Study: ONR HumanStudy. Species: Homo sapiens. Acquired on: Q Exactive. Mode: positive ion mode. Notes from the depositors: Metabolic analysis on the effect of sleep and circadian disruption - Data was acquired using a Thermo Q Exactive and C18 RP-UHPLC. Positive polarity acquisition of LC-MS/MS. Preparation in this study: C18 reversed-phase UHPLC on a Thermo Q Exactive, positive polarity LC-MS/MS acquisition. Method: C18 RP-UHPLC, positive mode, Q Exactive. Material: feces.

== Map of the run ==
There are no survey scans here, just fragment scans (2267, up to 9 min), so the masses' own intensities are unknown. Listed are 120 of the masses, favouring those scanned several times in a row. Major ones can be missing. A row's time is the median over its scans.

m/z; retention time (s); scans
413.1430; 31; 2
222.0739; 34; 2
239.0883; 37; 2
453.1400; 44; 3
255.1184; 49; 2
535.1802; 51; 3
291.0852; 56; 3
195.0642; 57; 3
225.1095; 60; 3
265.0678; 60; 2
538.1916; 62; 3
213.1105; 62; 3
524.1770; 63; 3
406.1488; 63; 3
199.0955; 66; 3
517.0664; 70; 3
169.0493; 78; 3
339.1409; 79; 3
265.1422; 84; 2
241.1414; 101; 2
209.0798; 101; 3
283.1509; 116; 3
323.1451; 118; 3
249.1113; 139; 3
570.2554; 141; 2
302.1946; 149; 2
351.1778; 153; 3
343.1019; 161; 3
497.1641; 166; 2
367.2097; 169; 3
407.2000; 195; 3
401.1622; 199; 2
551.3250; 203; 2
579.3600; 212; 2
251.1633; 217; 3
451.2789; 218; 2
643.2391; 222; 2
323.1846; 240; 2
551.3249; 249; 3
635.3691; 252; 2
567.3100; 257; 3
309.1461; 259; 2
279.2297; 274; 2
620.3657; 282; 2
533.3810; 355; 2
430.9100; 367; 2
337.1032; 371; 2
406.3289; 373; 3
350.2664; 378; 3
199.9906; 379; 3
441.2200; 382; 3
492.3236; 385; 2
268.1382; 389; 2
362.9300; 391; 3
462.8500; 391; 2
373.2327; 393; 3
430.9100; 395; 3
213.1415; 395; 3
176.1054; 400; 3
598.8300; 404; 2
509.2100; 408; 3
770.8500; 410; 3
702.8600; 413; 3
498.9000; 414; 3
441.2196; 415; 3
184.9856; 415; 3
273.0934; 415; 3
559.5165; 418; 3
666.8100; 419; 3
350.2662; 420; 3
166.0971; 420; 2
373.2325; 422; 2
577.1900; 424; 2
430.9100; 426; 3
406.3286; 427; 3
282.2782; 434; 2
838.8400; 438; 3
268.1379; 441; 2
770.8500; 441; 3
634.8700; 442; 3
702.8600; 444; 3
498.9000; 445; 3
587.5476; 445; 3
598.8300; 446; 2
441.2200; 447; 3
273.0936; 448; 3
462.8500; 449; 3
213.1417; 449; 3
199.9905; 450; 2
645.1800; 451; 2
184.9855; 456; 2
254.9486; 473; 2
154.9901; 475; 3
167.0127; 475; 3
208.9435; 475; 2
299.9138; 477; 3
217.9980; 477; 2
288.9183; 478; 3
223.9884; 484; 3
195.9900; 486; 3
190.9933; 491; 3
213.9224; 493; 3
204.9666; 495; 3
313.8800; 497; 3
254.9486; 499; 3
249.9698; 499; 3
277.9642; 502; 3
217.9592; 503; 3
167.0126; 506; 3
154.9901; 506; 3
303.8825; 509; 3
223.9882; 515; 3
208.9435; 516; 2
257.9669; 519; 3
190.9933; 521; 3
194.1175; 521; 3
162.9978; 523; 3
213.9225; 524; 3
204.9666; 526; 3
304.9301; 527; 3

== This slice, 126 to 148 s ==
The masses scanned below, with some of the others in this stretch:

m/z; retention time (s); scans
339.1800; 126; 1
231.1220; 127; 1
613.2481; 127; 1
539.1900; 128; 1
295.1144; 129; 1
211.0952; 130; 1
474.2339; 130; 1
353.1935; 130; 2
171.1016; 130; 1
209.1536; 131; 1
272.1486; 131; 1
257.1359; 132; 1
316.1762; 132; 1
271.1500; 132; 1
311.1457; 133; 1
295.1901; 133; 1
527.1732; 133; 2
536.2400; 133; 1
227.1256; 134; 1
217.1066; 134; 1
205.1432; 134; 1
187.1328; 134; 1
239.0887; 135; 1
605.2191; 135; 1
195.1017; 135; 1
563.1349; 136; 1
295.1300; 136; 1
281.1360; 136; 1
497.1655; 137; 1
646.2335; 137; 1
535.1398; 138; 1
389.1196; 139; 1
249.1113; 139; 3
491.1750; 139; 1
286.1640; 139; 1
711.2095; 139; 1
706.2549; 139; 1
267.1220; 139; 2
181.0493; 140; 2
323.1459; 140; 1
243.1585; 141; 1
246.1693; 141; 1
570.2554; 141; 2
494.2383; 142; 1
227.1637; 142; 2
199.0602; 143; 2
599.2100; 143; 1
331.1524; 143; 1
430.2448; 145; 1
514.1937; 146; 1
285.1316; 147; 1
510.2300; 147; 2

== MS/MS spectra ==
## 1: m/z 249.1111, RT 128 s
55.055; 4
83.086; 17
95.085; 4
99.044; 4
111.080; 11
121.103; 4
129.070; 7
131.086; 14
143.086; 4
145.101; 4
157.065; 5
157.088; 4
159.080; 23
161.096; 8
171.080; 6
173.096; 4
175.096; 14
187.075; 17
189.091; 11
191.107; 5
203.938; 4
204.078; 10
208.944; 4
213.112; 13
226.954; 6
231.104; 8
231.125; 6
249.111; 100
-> Composition C14H17O4+; not identified further.
Peak assignments: 55.055 C4H7+ | 83.086 C6H11+ | 95.085 C7H11+ | 99.044 C5H7O2+ | 111.080 C7H11O+ | 129.070 C10H9+ | 131.086 C10H11+ | 143.086 C11H11+ | 145.101 C11H13+ | 157.065 C11H9O+ | 159.080 C11H11O+ | 161.096 C11H13O+ | 171.080 C12H11O+ | 173.096 C12H13O+ | 187.075 C12H11O2+ | 189.091 C12H13O2+ | 191.107 C12H15O2+ | 249.111 precursor

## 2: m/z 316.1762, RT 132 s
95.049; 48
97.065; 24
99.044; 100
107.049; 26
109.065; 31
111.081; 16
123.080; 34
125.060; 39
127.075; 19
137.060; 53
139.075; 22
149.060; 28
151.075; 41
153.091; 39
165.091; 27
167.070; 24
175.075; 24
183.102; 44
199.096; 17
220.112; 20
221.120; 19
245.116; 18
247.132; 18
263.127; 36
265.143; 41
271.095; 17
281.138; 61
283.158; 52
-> C15H26NO6+; most likely C15H22O6 as [M+NH4]+. No structure assigned. This scan alone may not settle the call.
Peak assignments: 95.049 C6H7O+ | 97.065 C6H9O+ | 99.044 C5H7O2+ | 107.049 C7H7O+ | 109.065 C7H9O+ | 111.081 C7H11O+ | 125.060 C7H9O2+ | 127.075 C7H11O2+ | 137.060 C8H9O2+ | 139.075 C8H11O2+ | 149.060 C9H9O2+ | 151.075 C9H11O2+ | 153.091 C9H13O2+ | 165.091 C10H13O2+ | 167.070 C9H11O3+ | 183.102 C10H15O3+ | 199.096 C10H15O4+ | 245.116 C15H17O3+ | 263.127 C15H19O4+ | 281.138 C15H21O5+

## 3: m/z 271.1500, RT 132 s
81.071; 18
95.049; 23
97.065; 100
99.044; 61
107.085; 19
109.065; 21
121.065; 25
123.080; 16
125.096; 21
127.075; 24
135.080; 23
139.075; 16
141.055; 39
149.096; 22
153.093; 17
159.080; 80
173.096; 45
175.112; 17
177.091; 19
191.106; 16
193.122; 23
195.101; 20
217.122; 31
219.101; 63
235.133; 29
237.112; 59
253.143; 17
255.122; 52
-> Small ions: 107.085 C8H11+, 81.071 C6H9+. No formula scored well. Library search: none.

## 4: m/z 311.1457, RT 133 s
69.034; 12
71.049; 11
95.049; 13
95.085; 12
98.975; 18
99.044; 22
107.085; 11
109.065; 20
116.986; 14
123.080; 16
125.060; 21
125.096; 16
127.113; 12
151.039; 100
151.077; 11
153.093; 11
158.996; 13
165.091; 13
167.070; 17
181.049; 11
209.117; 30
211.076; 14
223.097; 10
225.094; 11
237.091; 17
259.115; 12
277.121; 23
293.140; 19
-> Small ions: 107.085 C8H11+, 95.085 C7H11+. No formula scored well. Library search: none.

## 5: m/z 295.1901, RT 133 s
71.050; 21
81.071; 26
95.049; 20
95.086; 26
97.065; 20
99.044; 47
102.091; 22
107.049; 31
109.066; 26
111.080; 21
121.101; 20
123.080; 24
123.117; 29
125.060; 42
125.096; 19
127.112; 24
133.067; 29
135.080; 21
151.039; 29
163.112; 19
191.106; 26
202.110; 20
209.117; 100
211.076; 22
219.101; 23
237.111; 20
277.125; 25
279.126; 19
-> C17H27O4+; most likely C17H26O4 as [M+H]+. No structure assigned.
Peak assignments: 71.050 C4H7O+ | 81.071 C6H9+ | 95.049 C6H7O+ | 95.086 C7H11+ | 97.065 C6H9O+ | 99.044 C5H7O2+ | 107.049 C7H7O+ | 109.066 C7H9O+ | 111.080 C7H11O+ | 121.101 C9H13+ | 123.117 C9H15+ | 125.060 C7H9O2+ | 127.112 C8H15O+ | 151.039 C8H7O3+ | 163.112 C11H15O+ | 191.106 C12H15O2+ | 209.117 C12H17O3+ | 237.111 C13H17O4+
Candidates for C17H26O4 [M+H]+, with the chance of each: 6-Gingerol, CCCCCC(O)CC(=O)CCc1ccc(O)c(OC)c1 (14%) | other (86%)

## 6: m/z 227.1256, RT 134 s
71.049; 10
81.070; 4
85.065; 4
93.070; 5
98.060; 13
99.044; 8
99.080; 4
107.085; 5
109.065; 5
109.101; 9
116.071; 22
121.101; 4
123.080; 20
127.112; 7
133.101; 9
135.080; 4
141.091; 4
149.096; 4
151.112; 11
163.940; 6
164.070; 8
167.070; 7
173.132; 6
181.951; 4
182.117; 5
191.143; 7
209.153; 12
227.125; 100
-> No formula scored well. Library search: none.

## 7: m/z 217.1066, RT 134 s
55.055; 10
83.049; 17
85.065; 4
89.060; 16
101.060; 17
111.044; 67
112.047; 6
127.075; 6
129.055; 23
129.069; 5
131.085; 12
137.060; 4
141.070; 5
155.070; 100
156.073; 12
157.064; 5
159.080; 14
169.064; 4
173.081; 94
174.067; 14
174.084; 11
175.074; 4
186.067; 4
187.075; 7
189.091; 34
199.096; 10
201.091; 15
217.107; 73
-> [M+H]+ of C10H16O5; best candidate, uncertain: Lactone G (AA-DEG), O=C1CCCCC(=O)OCCOCCO1.
Peak assignments: 55.055 C4H7+ | 83.049 C5H7O+ | 89.060 C4H9O2+ | 101.060 C5H9O2+ | 111.044 C6H7O2+ | 127.075 C7H11O2+ | 129.055 C6H9O3+ | 137.060 C8H9O2+ | 155.070 C8H11O3+ | 173.081 C8H13O4+ | 199.096 C10H15O4+ | 217.107 precursor
Candidates for C10H16O5 [M+H]+, with the chance of each: Lactone G (AA-DEG), O=C1CCCCC(=O)OCCOCCO1 (61%) | other (39%)

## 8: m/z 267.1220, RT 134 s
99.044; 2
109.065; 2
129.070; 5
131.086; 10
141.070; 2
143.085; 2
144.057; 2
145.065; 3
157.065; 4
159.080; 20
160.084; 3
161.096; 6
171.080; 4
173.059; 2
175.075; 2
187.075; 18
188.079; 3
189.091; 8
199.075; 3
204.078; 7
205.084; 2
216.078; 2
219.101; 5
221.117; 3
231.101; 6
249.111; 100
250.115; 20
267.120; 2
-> C14H19O5+; most likely C14H18O5 as [M+H]+. No structure assigned.
Peak assignments: 129.070 C10H9+ | 131.086 C10H11+ | 157.065 C11H9O+ | 159.080 C11H11O+ | 161.096 C11H13O+ | 187.075 C12H11O2+ | 189.091 C12H13O2+ | 219.101 C13H15O3+ | 231.101 C14H15O3+ | 249.111 C14H17O4+ | 267.120 precursor

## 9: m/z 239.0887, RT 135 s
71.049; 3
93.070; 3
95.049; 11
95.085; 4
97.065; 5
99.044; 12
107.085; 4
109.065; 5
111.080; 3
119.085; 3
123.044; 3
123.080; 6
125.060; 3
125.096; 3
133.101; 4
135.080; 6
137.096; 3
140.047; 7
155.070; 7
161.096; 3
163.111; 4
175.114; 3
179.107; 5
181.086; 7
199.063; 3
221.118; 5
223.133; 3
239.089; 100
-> Comes out with scan 7, and the two masses fit one molecule, C10H16O5, as [M+H]+ there and [M+Na]+ here. That would make the ion C10H16NaO5+.
Peak assignments: 71.049 C4H7O+ | 93.070 C7H9+ | 95.049 C6H7O+ | 95.085 C7H11+ | 97.065 C6H9O+ | 99.044 C5H7O2+ | 107.085 C8H11+ | 109.065 C7H9O+ | 111.080 C7H11O+ | 119.085 C9H11+ | 123.044 C7H7O2+ | 125.060 C7H9O2+ | 137.096 C9H13O+ | 155.070 C8H11O3+ | 181.086 C10H13O3+ | 239.089 precursor

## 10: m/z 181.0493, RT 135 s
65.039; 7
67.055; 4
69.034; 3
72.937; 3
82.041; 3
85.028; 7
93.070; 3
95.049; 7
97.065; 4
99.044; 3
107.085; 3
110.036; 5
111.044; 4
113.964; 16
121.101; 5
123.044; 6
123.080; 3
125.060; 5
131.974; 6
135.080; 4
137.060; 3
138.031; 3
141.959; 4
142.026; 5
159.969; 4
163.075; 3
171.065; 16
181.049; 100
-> Composition C9H9O4+; not identified further. Possibly formed in the source.
Peak assignments: 65.039 C5H5+ | 67.055 C5H7+ | 69.034 C4H5O+ | 85.028 C4H5O2+ | 93.070 C7H9+ | 95.049 C6H7O+ | 97.065 C6H9O+ | 99.044 C5H7O2+ | 111.044 C6H7O2+ | 123.044 C7H7O2+ | 125.060 C7H9O2+ | 137.060 C8H9O2+ | 181.049 precursor

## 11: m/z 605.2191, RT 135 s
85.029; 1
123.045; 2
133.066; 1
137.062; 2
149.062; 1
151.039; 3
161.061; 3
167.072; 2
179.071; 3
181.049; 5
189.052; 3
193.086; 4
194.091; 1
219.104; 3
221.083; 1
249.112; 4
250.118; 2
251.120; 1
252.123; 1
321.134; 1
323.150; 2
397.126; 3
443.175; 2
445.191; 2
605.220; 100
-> Best ion formula, uncertain: C28H38NaO13+.
Peak assignments: 85.029 C4H5O2+ | 123.045 C7H7O2+ | 133.066 C9H9O+ | 151.039 C8H7O3+ | 179.071 C10H11O3+ | 181.049 C9H9O4+ | 189.052 C9H10NaO3+ | 193.086 C11H13O3+ | 249.112 C14H17O4+ | 321.134 C17H21O6+ | 323.150 C17H23O6+ | 397.126 C20H22NaO7+ | 445.191 C17H33O13+ | 605.220 precursor

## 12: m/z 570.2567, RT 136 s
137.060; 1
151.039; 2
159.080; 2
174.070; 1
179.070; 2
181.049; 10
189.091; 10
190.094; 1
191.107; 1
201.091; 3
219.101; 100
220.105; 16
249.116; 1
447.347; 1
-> Tentatively 5'-Methoxyisolariciresinol 3alpha-O-beta-glucopyranoside, COc1cc2c(cc1O)C(c1cc(OC)c(O)c(OC)c1)C(COC1OC(CO)C(O)C(O)C1O)C(CO)C2 or a related isomer (C27H36O12, [M+NH4]+). Likely class: Lignan glycosides.
Peak assignments: 181.049 C9H9O4+ | 189.091 C12H13O2+ | 219.101 C13H15O3+
Candidates for C27H36O12 [M+NH4]+, with the chance of each: 5'-Methoxyisolariciresinol 3alpha-O-beta-glucopyranoside, COc1cc2c(cc1O)C(c1cc(OC)c(O)c(OC)c1)C(COC1OC(CO)C(O)C(O)C1O)C(CO)C2 (18%) | Lyoniside, COc1cc(C2c3c(cc(OC)c(O)c3OC)CC(CO)C2COC2OCC(O)C(O)C2O)cc(OC)c1O (13%) | other (69%)

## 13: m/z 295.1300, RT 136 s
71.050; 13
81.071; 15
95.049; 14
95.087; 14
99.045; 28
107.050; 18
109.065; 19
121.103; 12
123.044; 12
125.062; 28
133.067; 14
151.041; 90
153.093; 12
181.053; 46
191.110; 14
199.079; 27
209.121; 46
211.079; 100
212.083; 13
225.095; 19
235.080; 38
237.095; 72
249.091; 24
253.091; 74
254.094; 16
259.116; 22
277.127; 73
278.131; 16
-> Best ion formula, uncertain: C19H19O3+. Possibly formed in the source. Much of the strong signal is not assigned to this ion.

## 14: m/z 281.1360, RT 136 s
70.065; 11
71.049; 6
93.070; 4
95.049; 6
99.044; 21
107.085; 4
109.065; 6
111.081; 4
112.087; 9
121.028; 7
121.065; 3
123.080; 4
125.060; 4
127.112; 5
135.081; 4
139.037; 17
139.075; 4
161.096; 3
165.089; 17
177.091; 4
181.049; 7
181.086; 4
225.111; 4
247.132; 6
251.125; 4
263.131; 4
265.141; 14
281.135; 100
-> Neutral losses: CH2O to 251.125. Small ions: 111.081 C7H11O+, 107.085 C8H11+, 93.070 C7H9+, 70.065 C4H8N+. Possible markers: 70.065 (proline immonium). No formula scored well. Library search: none.

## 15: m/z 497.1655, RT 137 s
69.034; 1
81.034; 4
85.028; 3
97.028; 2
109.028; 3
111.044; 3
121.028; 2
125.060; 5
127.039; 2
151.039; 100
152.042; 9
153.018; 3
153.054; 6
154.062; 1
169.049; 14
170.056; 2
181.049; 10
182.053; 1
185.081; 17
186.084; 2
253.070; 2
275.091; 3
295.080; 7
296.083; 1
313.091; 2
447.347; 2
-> Tentatively COc1cc(C(=O)OCC2OC(Oc3cc(OC)c(OC)c(OC)c3)C(O)C(O)C2O)ccc1O or a related isomer (C23H28O12, [M+H]+).
Peak assignments: 81.034 C5H5O+ | 125.060 C7H9O2+ | 151.039 C8H7O3+ | 153.054 C8H9O3+ | 169.049 C8H9O4+ | 181.049 C9H9O4+ | 185.081 C9H13O4+ | 295.080 C14H15O7+
Candidates for C23H28O12 [M+H]+, with the chance of each: COc1cc(C(=O)OCC2OC(Oc3cc(OC)c(OC)c(OC)c3)C(O)C(O)C2O)ccc1O (33%) | other (67%)

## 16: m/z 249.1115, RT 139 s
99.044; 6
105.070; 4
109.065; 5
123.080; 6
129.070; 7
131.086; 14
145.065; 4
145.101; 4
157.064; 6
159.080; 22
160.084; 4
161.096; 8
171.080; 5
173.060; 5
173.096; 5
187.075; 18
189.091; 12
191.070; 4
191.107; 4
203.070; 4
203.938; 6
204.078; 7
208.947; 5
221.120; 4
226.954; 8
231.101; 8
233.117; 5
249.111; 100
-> Comes out with scan 8, and together they fit one molecule, C14H18O5, as [M+H]+ there and [M+H-H2O]+ here. The ion is then C14H17O4+.
Peak assignments: 99.044 C5H7O2+ | 105.070 C8H9+ | 109.065 C7H9O+ | 129.070 C10H9+ | 131.086 C10H11+ | 145.065 C10H9O+ | 145.101 C11H13+ | 157.064 C11H9O+ | 159.080 C11H11O+ | 161.096 C11H13O+ | 171.080 C12H11O+ | 173.060 C11H9O2+ | 173.096 C12H13O+ | 187.075 C12H11O2+ | 189.091 C12H13O2+ | 191.070 C11H11O3+ | 191.107 C12H15O2+ | 203.070 C12H11O3+ | 231.101 C14H15O3+ | 249.111 precursor

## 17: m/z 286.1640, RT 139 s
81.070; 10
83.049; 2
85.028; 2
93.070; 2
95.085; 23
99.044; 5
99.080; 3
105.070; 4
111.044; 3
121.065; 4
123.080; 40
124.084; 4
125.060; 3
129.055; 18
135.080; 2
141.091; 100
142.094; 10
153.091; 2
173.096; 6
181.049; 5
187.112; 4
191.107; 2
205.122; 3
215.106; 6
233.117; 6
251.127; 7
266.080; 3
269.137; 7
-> C14H24NO5+; most likely C14H20O5 as [M+NH4]+. No structure assigned.
Peak assignments: 81.070 C6H9+ | 95.085 C7H11+ | 99.044 C5H7O2+ | 121.065 C8H9O+ | 129.055 C6H9O3+ | 141.091 C8H13O2+ | 173.096 C12H13O+ | 215.106 C14H15O2+ | 233.117 C14H17O3+ | 251.127 C14H19O4+ | 269.137 C14H21O5+
Candidates for C14H20O5 [M+NH4]+, with the chance of each: CC1(C2CCC(C3(C)CCC(=O)O3)O2)CCC(=O)O1 (10%) | other (90%)

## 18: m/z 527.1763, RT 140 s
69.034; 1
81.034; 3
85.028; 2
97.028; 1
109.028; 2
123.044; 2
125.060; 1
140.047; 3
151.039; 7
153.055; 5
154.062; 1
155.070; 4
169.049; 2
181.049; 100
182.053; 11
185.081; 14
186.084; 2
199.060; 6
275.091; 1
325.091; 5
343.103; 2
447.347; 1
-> Tentatively COc1cc(C(=O)OCC2OC(Oc3cc(OC)c(OC)c(OC)c3)C(O)C(O)C2O)cc(OC)c1O or a related isomer (C24H30O13, [M+H]+).
Peak assignments: 151.039 C8H7O3+ | 153.055 C8H9O3+ | 155.070 C8H11O3+ | 181.049 C9H9O4+ | 185.081 C9H13O4+ | 199.060 C9H11O5+ | 325.091 C15H17O8+
Candidates for C24H30O13 [M+H]+, with the chance of each: COc1cc(C(=O)OCC2OC(Oc3cc(OC)c(OC)c(OC)c3)C(O)C(O)C2O)cc(OC)c1O (12%) | COc1cc(OC)c(OC2OC(COC(=O)c3cc(OC)c(O)c(OC)c3)C(O)C(O)C2O)c(OC)c1 (in silico) (4%) | other (84%)

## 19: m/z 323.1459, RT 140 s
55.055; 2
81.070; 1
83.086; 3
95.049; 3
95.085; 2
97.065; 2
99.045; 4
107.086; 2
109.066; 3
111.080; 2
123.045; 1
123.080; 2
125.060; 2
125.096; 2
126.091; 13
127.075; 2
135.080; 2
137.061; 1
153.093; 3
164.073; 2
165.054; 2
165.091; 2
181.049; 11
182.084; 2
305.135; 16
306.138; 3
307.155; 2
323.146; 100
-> Best ion formula, uncertain: C15H24NaO6+. This scan alone may not settle the call.
Peak assignments: 55.055 C4H7+ | 81.070 C6H9+ | 83.086 C6H11+ | 95.049 C6H7O+ | 95.085 C7H11+ | 97.065 C6H9O+ | 99.045 C5H7O2+ | 107.086 C8H11+ | 109.066 C7H9O+ | 111.080 C7H11O+ | 123.045 C7H7O2+ | 125.060 C7H9O2+ | 127.075 C7H11O2+ | 165.054 C9H9O3+ | 165.091 C10H13O2+ | 181.049 C9H9O4+ | 305.135 C15H22NaO5+ | 323.146 precursor

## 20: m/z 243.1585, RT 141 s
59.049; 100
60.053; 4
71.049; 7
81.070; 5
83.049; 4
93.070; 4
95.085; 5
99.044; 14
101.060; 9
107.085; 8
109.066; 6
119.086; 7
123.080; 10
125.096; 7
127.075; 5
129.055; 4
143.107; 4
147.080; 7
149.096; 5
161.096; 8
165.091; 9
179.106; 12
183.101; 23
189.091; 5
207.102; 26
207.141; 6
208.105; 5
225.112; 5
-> Composition C13H23O4+; not identified further.
Peak assignments: 59.049 C3H7O+ | 71.049 C4H7O+ | 81.070 C6H9+ | 95.085 C7H11+ | 99.044 C5H7O2+ | 101.060 C5H9O2+ | 107.085 C8H11+ | 109.066 C7H9O+ | 119.086 C9H11+ | 127.075 C7H11O2+ | 129.055 C6H9O3+ | 147.080 C10H11O+ | 149.096 C10H13O+ | 161.096 C11H13O+ | 165.091 C10H13O2+ | 179.106 C11H15O2+ | 183.101 C10H15O3+

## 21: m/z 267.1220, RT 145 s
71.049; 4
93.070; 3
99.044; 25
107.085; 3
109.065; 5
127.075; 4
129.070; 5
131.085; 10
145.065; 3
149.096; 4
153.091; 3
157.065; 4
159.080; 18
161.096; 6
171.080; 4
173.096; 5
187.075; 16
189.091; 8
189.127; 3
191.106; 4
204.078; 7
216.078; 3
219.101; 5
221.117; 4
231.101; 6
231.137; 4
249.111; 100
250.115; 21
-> Composition C14H19O5+; not identified further.
Peak assignments: 71.049 C4H7O+ | 99.044 C5H7O2+ | 109.065 C7H9O+ | 127.075 C7H11O2+ | 129.070 C10H9+ | 131.085 C10H11+ | 159.080 C11H11O+ | 161.096 C11H13O+ | 173.096 C12H13O+ | 187.075 C12H11O2+ | 189.091 C12H13O2+ | 219.101 C13H15O3+ | 231.101 C14H15O3+ | 249.111 C14H17O4+

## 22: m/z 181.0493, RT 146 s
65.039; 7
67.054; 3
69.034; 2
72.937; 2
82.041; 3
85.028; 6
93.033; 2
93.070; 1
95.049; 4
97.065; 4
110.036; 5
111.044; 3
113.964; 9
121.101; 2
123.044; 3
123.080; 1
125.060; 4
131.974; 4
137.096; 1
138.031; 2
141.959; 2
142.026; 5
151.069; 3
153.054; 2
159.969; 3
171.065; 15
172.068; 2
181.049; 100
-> [M+H-H2O]+ of C9H10O5; best candidate, uncertain: Syringic acid, COc1cc(C(=O)O)cc(OC)c1O.
Peak assignments: 65.039 C5H5+ | 67.054 C5H7+ | 69.034 C4H5O+ | 85.028 C4H5O2+ | 93.033 C6H5O+ | 93.070 C7H9+ | 95.049 C6H7O+ | 97.065 C6H9O+ | 111.044 C6H7O2+ | 123.044 C7H7O2+ | 125.060 C7H9O2+ | 153.054 C8H9O3+ | 181.049 precursor
Candidates for C9H10O5 [M+H-H2O]+, with the chance of each: Syringic acid, COc1cc(C(=O)O)cc(OC)c1O (55%) | 3-Hydroxy-4,5-dimethoxybenzoic acid, COc1cc(C(=O)O)cc(O)c1OC (5%) | other (40%)

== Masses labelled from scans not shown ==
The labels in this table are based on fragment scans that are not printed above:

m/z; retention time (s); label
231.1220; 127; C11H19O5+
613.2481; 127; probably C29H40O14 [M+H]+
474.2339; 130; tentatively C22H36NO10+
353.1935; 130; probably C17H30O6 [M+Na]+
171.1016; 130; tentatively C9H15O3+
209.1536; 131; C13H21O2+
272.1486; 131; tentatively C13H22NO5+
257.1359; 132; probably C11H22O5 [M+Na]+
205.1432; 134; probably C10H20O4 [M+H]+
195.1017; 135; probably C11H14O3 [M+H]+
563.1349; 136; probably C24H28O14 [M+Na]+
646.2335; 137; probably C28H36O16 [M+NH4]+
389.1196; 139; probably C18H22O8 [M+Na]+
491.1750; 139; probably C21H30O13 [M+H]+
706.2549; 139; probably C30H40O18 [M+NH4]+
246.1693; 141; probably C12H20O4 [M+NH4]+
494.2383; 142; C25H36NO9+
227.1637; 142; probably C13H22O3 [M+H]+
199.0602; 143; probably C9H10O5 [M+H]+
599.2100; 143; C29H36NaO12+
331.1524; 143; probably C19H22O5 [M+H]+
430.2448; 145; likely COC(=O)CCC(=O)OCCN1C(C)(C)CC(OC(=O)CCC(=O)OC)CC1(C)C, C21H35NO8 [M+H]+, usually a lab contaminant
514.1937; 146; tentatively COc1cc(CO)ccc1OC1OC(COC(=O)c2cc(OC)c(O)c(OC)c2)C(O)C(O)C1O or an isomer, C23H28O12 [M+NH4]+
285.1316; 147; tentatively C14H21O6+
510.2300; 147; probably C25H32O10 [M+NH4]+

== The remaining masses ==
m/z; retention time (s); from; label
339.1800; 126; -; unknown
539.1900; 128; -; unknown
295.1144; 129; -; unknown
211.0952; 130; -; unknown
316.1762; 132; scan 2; probably C15H22O6 [M+NH4]+
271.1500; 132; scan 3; unknown
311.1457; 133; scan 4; unknown
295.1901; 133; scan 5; probably C17H26O4 [M+H]+
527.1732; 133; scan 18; tentatively COc1cc(C(=O)OCC2OC(Oc3cc(OC)c(OC)c(OC)c3)C(O)C(O)C2O)cc(OC)c1O or an isomer, C24H30O13 [M+H]+
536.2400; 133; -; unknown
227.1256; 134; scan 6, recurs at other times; unknown (perhaps background, or a peak's tail)
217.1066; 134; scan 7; tentatively Lactone G (AA-DEG), C10H16O5 [M+H]+, usually a lab contaminant
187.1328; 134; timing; probably [M+H-H2O]+ of the molecule that gives 205.1432 (C10H20O4)
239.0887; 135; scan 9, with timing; probably [M+Na]+ of the molecule that gives 217.1066 (tentatively Lactone G (AA-DEG)), usually a lab contaminant
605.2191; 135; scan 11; tentatively C28H38NaO13+
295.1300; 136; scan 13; tentatively C19H19O3+ (the spectrum may be mixed)
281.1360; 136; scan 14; unknown
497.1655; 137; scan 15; tentatively COc1cc(C(=O)OCC2OC(Oc3cc(OC)c(OC)c(OC)c3)C(O)C(O)C2O)ccc1O or an isomer, C23H28O12 [M+H]+
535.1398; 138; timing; probably [M+2Na-H]+ of the molecule that gives 491.1750 (C21H30O13)
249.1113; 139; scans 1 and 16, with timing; probably [M+H-H2O]+ of the molecule that gives 267.1220 (C14H18O5)
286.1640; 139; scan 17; probably C14H20O5 [M+NH4]+
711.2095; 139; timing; probably [M+Na]+ of the molecule that gives 706.2549 (C30H40O18)
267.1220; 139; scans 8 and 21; probably C14H18O5 [M+H]+
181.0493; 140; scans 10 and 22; tentatively Syringic acid, C9H10O5 [M+H-H2O]+
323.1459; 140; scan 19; tentatively C15H24NaO6+
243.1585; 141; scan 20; C13H23O4+
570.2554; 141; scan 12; tentatively 5'-Methoxyisolariciresinol 3alpha-O-beta-glucopyranoside or an isomer, C27H36O12 [M+NH4]+

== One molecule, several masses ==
- At 134 s, 2 masses probably come from one molecule, tentatively Lactone G (AA-DEG) (C10H16O5), usually a lab contaminant: 217.1066 [M+H]+ and 239.0887 [M+Na]+.
- At 134 s, 2 masses probably come from one molecule, C10H20O4: 205.1432 [M+H]+ and 187.1328 [M+H-H2O]+.
- At 139 s, 2 masses probably come from one molecule, C21H30O13: 491.1750 [M+H]+ and 535.1398 [M+2Na-H]+.
- At 139 s, 2 masses probably come from one molecule, C30H40O18: 706.2549 [M+NH4]+ and 711.2095 [M+Na]+.
- At 139 s, 2 masses probably come from one molecule, C14H18O5: 267.1220 [M+H]+ and 249.1113 [M+H-H2O]+.